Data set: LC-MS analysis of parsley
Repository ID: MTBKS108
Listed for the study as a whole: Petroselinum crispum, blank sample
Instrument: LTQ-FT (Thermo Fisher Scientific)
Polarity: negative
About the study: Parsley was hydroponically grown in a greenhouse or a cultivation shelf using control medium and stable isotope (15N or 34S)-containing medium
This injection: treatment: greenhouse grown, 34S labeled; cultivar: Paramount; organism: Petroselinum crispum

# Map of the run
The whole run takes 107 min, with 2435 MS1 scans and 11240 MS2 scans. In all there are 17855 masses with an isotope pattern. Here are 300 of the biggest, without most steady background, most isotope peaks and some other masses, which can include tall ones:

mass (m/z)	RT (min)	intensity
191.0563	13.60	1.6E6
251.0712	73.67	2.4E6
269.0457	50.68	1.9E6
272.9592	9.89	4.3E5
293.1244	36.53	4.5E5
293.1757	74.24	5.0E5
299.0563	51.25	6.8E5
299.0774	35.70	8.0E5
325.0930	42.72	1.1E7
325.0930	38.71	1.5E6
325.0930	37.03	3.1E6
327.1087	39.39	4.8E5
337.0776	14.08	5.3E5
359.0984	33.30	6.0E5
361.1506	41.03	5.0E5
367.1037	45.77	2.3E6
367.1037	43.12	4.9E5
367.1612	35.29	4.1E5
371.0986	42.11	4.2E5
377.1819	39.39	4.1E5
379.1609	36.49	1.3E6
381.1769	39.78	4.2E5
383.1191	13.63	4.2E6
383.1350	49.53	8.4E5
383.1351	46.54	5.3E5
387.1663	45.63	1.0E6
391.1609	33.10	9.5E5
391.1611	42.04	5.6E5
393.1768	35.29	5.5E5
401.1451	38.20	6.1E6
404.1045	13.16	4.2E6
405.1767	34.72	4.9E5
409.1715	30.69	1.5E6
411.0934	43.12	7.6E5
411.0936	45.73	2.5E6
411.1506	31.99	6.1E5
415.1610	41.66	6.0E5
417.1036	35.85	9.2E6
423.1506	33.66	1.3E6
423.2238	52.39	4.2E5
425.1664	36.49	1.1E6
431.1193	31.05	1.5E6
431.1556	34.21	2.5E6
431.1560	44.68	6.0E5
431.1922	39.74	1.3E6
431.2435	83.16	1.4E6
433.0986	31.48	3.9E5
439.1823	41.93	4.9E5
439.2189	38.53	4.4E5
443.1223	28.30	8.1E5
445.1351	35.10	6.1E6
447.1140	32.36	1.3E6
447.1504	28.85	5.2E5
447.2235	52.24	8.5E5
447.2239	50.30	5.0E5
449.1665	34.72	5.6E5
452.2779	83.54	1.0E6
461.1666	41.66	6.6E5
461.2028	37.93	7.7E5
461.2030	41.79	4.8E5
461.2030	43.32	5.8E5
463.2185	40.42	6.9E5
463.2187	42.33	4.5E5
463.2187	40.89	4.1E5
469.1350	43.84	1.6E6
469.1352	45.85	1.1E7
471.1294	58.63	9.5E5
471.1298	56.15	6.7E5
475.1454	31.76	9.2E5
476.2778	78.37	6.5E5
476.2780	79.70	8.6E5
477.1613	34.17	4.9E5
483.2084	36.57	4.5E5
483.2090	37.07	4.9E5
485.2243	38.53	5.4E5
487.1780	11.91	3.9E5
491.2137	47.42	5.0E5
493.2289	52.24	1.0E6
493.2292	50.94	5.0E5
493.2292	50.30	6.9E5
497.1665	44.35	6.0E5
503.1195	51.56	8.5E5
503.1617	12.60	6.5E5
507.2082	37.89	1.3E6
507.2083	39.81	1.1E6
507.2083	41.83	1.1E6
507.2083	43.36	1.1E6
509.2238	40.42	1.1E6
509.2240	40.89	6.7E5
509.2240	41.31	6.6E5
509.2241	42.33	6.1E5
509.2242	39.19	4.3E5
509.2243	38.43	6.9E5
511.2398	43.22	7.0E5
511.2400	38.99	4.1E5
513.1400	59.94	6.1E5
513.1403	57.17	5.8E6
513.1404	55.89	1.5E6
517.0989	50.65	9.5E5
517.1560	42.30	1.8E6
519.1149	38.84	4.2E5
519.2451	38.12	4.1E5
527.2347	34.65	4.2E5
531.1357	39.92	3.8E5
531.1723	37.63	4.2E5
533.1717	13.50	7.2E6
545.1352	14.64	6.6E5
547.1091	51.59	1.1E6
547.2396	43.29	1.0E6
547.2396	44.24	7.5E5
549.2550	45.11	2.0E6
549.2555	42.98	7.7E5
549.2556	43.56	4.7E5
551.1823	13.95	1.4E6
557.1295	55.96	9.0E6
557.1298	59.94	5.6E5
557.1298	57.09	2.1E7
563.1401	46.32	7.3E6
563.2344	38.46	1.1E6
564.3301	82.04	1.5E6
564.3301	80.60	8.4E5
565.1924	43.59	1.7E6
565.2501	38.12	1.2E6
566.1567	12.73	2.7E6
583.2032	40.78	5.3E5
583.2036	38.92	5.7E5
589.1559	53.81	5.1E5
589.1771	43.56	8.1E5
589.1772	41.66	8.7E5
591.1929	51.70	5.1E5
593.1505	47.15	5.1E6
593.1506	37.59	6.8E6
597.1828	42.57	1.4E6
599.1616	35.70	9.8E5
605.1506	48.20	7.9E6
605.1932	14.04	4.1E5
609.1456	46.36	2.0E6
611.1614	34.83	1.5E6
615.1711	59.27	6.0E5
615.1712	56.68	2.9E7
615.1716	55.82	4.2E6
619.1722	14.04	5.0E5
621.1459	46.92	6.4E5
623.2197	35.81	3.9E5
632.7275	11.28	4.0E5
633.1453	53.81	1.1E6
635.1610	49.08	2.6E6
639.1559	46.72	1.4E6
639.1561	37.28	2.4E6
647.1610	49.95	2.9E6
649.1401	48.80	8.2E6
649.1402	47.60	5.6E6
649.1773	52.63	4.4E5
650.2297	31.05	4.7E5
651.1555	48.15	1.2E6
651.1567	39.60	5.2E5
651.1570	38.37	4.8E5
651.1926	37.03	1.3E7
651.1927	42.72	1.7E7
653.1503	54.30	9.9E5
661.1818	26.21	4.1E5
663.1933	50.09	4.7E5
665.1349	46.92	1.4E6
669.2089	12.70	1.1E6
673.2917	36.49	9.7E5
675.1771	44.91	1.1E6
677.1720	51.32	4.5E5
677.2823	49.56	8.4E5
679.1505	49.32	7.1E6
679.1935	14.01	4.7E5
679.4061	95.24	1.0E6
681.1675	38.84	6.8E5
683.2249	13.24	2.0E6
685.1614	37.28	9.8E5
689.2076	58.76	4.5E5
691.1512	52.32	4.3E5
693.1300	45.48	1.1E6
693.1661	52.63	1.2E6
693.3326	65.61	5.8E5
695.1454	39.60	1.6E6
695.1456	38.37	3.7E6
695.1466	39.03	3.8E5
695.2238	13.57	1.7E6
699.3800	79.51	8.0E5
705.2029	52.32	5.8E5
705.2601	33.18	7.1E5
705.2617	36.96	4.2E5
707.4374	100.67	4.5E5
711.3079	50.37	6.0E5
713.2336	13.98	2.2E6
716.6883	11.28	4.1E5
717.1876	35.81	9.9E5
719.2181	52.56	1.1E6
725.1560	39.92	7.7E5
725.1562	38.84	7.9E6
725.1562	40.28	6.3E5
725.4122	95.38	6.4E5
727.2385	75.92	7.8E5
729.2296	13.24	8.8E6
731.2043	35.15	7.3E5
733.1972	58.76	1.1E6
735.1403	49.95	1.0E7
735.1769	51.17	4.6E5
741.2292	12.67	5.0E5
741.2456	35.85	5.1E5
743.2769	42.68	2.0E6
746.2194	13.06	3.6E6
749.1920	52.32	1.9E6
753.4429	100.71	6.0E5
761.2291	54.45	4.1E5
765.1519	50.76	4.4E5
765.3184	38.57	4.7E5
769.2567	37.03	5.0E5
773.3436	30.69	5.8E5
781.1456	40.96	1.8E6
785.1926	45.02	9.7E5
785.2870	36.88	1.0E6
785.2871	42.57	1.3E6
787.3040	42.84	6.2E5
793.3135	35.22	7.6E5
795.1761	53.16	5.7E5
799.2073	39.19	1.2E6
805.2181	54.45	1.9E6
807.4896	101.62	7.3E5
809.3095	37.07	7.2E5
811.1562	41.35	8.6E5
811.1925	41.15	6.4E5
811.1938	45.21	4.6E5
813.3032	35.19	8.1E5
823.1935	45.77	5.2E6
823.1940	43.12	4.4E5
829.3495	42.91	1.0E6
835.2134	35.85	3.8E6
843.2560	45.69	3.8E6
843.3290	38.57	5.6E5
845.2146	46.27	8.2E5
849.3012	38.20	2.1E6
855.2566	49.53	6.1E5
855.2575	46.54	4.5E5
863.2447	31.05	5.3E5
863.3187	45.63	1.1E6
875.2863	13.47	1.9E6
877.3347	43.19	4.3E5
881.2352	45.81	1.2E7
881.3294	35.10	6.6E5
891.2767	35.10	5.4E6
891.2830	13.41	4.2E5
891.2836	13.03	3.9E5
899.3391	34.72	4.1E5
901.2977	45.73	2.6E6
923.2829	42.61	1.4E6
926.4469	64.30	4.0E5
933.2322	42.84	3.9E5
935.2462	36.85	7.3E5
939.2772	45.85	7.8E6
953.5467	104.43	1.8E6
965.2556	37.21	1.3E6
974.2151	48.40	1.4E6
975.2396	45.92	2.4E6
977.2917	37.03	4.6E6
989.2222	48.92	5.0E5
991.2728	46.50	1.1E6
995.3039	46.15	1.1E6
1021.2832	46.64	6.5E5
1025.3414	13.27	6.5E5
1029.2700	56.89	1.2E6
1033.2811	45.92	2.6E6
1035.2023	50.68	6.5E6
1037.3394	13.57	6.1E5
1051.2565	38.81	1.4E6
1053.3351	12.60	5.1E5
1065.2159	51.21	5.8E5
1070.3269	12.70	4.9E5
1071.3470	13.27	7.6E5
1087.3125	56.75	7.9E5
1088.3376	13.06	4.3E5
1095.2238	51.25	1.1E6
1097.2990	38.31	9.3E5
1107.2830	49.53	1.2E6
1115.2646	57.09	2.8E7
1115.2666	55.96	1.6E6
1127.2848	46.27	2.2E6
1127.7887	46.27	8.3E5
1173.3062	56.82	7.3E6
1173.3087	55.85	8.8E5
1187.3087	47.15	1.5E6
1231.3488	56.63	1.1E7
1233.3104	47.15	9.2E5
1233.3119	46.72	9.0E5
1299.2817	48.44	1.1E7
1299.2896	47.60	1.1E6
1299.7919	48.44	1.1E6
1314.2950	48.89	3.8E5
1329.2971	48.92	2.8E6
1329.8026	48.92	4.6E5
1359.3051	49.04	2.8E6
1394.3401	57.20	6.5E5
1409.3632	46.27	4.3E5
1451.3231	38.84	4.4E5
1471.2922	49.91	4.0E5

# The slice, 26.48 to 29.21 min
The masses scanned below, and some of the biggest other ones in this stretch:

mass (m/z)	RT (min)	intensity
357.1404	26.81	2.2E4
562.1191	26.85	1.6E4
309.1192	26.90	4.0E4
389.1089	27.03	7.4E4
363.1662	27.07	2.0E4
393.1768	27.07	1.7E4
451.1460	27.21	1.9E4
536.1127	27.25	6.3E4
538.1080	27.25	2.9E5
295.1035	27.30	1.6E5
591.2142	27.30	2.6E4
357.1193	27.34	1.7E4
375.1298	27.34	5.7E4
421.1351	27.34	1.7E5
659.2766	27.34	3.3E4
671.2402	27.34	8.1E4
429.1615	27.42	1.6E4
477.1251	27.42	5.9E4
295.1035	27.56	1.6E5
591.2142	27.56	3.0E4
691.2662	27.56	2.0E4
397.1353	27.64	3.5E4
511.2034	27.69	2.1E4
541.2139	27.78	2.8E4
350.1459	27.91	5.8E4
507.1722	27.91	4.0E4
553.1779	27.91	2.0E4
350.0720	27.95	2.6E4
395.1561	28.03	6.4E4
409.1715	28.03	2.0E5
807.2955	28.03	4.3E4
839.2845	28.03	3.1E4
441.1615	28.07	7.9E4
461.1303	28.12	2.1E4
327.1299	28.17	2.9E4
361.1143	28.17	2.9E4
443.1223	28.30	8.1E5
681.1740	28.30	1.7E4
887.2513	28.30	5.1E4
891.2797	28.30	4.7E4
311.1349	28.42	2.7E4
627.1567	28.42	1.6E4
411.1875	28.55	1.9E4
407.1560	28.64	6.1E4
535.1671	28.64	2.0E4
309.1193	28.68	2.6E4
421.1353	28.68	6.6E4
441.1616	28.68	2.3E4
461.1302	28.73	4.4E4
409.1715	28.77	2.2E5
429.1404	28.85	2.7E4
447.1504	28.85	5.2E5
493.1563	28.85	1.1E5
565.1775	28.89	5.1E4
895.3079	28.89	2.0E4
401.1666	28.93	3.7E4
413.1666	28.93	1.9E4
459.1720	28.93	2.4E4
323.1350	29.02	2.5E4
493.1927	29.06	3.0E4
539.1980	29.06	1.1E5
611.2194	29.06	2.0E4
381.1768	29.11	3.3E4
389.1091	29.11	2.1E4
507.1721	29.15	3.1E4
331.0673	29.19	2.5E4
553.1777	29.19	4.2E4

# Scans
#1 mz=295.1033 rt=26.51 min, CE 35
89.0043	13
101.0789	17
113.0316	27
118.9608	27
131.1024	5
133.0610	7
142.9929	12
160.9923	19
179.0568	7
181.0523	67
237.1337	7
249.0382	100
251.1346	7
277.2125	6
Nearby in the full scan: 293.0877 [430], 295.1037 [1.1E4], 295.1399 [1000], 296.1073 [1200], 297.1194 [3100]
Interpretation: Ranked ion formulas (unconfirmed): C12H15N4O5-, score 0.13. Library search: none.

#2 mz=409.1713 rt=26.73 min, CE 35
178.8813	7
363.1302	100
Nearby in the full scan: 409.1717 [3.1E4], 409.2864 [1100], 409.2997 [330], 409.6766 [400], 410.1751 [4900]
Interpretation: Best ion formula, uncertain: C17H29O11-. This scan alone may not settle the call. (p = 0.77).
Peak formulas, by exact mass:
  363.1302 C15H23O10-

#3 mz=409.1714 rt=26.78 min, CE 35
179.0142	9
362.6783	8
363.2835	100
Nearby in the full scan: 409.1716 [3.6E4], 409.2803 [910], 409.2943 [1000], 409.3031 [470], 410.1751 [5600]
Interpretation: Best ion formula, uncertain: C17H29O11-. This scan alone may not settle the call. Much of the strong signal is not assigned to this ion.

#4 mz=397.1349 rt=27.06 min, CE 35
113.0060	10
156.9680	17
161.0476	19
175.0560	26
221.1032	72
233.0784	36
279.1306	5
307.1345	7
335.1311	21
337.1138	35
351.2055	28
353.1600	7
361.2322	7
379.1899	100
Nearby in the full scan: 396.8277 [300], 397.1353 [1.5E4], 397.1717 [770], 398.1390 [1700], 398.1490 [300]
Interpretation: Best ion formula, uncertain: C15H25O12-. Much of the strong signal is not assigned to this ion.

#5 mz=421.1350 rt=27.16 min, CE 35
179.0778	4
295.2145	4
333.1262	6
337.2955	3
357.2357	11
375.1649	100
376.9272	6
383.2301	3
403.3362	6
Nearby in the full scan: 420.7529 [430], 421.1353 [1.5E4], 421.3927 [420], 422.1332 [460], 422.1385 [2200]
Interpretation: Best ion formula, uncertain: C17H25O12-. Another ion of the same compound would help confirm this. Much of the strong signal is not assigned to this ion.

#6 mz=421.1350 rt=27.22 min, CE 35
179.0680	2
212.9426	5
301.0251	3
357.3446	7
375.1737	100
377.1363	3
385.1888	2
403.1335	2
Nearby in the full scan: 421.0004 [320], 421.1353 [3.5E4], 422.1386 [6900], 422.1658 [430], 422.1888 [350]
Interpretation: Best ion formula, uncertain: C17H25O12-. Another ion of the same compound would help confirm this. Much of the strong signal is not assigned to this ion.

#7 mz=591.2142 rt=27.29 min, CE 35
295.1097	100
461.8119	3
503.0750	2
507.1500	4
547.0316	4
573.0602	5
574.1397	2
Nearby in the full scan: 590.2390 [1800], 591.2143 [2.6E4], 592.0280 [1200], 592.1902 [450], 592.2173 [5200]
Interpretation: Ranked ion formulas (unconfirmed): C35H31N2O7-, score 0.15. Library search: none.

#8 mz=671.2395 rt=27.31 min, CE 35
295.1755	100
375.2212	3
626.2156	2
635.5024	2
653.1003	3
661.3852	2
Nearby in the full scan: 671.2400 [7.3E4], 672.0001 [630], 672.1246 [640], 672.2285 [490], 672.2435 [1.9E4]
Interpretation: Ranked ion formulas (unconfirmed): C32H39N4O10S-, score 0.13. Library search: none.

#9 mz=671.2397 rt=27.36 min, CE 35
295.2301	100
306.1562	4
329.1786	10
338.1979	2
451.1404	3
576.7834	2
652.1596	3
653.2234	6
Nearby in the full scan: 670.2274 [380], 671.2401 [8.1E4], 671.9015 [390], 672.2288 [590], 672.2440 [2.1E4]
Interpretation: Ranked ion formulas (unconfirmed): C21H44N4O18P-, score 0.44. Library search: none.

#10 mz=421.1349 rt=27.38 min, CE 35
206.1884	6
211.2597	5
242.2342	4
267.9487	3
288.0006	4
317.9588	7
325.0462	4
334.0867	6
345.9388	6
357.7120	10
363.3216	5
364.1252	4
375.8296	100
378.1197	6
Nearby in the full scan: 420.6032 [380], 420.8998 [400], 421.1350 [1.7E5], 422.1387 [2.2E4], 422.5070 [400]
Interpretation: Best ion formula, uncertain: C17H25O12-. Another ion of the same compound would help confirm this. Much of the strong signal is not assigned to this ion.

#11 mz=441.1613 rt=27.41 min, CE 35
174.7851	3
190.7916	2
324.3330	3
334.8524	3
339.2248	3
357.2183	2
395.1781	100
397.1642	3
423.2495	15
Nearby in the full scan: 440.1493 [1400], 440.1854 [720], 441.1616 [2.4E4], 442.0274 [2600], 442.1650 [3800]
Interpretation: Best ion formula, uncertain: C17H29O13-. This scan alone may not settle the call. Much of the strong signal is not assigned to this ion.

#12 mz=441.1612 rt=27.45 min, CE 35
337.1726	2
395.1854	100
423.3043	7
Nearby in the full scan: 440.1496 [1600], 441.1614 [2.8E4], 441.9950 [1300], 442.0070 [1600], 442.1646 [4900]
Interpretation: Best ion formula, uncertain: C17H29O13-. This scan alone may not settle the call. Much of the strong signal is not assigned to this ion.

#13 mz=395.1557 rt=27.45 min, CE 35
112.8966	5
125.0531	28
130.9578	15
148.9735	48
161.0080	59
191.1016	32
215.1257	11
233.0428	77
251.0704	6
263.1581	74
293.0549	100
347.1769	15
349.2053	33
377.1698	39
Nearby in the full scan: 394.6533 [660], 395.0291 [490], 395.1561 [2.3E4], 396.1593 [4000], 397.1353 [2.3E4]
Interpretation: Best ion formula, uncertain: C16H27O11-. Another ion of the same compound would help confirm this. Much of the strong signal is not assigned to this ion.

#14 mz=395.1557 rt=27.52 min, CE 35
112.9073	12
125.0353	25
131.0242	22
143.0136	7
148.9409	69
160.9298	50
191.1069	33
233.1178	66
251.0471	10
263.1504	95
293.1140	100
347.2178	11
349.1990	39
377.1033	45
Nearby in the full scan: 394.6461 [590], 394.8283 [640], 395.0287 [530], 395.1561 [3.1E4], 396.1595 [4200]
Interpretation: Best ion formula, uncertain: C16H27O11-. Another ion of the same compound would help confirm this. Much of the strong signal is not assigned to this ion.

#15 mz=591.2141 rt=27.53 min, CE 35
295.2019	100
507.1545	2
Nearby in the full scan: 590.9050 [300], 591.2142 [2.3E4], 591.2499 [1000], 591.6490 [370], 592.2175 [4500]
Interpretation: Ranked ion formulas (unconfirmed): C35H31N2O7-, score 0.28. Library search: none.

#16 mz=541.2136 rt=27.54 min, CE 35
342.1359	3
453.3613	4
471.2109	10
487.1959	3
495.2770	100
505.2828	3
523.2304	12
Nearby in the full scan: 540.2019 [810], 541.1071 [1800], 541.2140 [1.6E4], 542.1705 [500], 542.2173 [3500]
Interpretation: Best ion formula, uncertain: C22H37O15-. This scan alone may not settle the call. Much of the strong signal is not assigned to this ion.

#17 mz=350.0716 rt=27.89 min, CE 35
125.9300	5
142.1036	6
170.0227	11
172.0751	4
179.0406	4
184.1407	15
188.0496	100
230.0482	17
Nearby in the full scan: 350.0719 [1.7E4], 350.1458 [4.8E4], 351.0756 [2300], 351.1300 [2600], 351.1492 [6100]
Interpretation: No formula scored well. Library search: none. The spectrum may be mixed.

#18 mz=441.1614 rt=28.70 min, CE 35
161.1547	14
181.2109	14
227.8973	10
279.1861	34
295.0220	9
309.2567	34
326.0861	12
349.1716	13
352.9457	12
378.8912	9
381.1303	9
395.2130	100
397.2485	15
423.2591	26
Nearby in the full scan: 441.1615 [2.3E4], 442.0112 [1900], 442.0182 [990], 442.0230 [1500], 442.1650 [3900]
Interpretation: Best ion formula, uncertain: C17H29O13-. Much of the strong signal is not assigned to this ion.

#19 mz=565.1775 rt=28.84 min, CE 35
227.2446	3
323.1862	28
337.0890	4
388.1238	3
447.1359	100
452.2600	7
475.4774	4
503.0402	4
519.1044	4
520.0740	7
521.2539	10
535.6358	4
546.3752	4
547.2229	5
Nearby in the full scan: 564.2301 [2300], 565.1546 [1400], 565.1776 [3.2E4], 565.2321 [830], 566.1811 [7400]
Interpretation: Best ion formula, uncertain: C23H33O16-. (p = 0.52).
Peak formulas, by exact mass:
  323.1862 C18H27O5-
  447.1359 C15H27O15-

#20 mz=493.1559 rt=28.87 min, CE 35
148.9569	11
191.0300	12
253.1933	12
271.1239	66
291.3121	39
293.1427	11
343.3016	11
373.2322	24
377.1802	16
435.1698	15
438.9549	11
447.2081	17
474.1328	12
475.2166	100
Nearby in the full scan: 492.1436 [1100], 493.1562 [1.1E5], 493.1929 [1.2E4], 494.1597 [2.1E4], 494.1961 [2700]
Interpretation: Best ion formula, uncertain: C20H29O14-. Much of the strong signal is not assigned to this ion.

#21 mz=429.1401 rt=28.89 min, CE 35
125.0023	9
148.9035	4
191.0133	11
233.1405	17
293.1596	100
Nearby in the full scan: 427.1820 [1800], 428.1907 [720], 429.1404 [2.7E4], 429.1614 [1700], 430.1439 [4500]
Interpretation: Precursor ion composition C19H25O11-; no structure assigned.
Peak formulas, by exact mass:
  233.1405 C11H21O5-

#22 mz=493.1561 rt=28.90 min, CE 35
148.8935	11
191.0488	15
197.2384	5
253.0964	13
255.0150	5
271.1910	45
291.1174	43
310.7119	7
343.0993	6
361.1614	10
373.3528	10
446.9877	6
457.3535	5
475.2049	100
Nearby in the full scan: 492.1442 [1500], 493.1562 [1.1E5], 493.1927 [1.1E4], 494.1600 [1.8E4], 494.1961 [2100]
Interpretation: Best ion formula, uncertain: C20H29O14-. This scan alone may not settle the call. Much of the strong signal is not assigned to this ion.

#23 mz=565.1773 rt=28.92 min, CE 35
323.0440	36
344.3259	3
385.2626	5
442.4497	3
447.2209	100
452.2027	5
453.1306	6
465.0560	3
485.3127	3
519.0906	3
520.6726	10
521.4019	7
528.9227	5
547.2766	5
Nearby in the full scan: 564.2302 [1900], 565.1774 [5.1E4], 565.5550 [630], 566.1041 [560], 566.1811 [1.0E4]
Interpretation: Best ion formula, uncertain: C23H33O16-. This scan alone may not settle the call. Much of the strong signal is not assigned to this ion.

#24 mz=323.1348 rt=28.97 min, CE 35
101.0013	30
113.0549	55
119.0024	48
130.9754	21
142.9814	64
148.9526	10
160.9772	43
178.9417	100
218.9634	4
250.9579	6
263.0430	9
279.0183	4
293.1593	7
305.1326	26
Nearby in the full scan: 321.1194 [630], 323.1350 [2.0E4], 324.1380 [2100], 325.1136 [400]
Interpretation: Best ion formula, uncertain: C13H23O9-. This scan alone may not settle the call. Much of the strong signal is not assigned to this ion.

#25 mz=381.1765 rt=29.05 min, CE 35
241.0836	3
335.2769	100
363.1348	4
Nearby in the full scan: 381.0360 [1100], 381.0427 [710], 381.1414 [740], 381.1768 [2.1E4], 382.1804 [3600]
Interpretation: Best ion formula, uncertain: C16H29O10-. This scan alone may not settle the call. Much of the strong signal is not assigned to this ion.

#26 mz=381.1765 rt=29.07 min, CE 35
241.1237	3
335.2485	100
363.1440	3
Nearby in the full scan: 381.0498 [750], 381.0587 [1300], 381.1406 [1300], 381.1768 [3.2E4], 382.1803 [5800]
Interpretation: Best ion formula, uncertain: C16H29O10-. This scan alone may not settle the call. Much of the strong signal is not assigned to this ion.

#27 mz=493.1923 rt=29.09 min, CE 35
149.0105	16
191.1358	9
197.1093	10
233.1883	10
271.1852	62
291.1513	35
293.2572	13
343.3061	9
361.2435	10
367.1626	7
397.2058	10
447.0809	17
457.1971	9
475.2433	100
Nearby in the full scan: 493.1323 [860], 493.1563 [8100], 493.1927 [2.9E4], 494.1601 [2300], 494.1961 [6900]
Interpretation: Best ion formula, uncertain: C21H33O13-. Another ion of the same compound would help confirm this. Much of the strong signal is not assigned to this ion.

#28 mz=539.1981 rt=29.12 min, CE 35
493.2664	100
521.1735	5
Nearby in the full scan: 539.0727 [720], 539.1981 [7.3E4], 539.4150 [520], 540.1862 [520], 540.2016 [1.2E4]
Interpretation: Best ion formula, uncertain: C22H35O15-. This scan alone may not settle the call. Much of the strong signal is not assigned to this ion.

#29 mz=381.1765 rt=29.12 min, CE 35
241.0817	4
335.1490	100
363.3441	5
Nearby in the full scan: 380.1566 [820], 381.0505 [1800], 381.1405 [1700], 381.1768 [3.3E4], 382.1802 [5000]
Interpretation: Best ion formula, uncertain: C16H29O10-. This scan alone may not settle the call. Much of the strong signal is not assigned to this ion.

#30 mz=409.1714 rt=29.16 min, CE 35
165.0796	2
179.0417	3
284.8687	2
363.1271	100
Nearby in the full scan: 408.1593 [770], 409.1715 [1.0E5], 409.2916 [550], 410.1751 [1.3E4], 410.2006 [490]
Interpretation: Best ion formula, uncertain: C17H29O11-. Another ion of the same compound would help confirm this.

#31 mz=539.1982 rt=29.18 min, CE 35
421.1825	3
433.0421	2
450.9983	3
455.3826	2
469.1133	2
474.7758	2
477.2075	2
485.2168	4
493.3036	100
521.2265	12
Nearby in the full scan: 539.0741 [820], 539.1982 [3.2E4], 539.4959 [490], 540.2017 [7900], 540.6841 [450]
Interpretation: Best ion formula, uncertain: C22H35O15-. This scan alone may not settle the call. Much of the strong signal is not assigned to this ion.

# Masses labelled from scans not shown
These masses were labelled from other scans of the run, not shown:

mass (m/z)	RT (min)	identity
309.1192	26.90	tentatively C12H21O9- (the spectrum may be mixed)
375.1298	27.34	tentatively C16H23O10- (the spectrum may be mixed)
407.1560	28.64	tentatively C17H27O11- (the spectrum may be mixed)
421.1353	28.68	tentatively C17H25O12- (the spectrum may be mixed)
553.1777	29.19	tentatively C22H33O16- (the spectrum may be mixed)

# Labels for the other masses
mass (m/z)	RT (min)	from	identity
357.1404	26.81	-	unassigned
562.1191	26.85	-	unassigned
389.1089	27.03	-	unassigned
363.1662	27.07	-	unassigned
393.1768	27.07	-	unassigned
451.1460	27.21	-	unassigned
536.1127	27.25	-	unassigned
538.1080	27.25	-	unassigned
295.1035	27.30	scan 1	unassigned
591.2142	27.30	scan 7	unassigned
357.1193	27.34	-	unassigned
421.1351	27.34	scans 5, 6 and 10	tentatively C17H25O12- (the spectrum may be mixed)
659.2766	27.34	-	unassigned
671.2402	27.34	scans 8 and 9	unassigned
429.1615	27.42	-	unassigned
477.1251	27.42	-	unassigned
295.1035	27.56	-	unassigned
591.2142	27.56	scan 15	unassigned
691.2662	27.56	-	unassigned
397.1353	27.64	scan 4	tentatively C15H25O12- (the spectrum may be mixed)
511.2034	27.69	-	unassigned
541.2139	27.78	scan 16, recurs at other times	tentatively C22H37O15- (the spectrum may be mixed) (perhaps background, or a peak's tail)
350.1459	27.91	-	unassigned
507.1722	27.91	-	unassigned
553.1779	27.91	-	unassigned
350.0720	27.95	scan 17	unassigned
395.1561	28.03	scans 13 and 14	tentatively C16H27O11- (the spectrum may be mixed)
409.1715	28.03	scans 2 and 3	tentatively C17H29O11-
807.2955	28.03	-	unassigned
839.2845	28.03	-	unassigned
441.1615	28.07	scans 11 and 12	tentatively C17H29O13- (the spectrum may be mixed)
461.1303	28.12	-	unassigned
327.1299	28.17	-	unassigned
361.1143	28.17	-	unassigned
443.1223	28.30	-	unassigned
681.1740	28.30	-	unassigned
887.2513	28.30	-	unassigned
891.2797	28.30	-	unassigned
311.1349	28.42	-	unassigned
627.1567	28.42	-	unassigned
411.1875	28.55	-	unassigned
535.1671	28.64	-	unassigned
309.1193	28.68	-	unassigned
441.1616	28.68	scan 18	tentatively C17H29O13- (the spectrum may be mixed)
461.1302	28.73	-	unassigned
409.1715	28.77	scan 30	tentatively C17H29O11-
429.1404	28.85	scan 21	C19H25O11-
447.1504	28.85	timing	probably [M-H]- of the molecule that gives 493.1563 (tentatively C19H28O12)
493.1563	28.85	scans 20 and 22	tentatively C20H29O14- (the spectrum may be mixed), which with 447.1504 and 895.3079 fits [M+HCOO]- of C19H28O12
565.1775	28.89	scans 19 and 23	tentatively C23H33O16-
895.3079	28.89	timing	probably [2M-H]- of the molecule that gives 493.1563 (tentatively C19H28O12)
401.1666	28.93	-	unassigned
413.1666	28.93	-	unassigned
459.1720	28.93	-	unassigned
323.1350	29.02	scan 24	tentatively C13H23O9- (the spectrum may be mixed)
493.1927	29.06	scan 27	tentatively C21H33O13- (the spectrum may be mixed)
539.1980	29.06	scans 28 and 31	tentatively C22H35O15- (the spectrum may be mixed)
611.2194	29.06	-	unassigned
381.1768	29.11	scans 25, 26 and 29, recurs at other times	tentatively C16H29O10- (the spectrum may be mixed) (perhaps background, or a peak's tail)
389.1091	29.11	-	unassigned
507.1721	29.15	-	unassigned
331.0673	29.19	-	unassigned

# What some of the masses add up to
- At 28.85 min, 3 masses probably come from one molecule, C19H28O12: 493.1563 [M+HCOO]-, 447.1504 [M-H]- and 895.3079 [2M-H]-.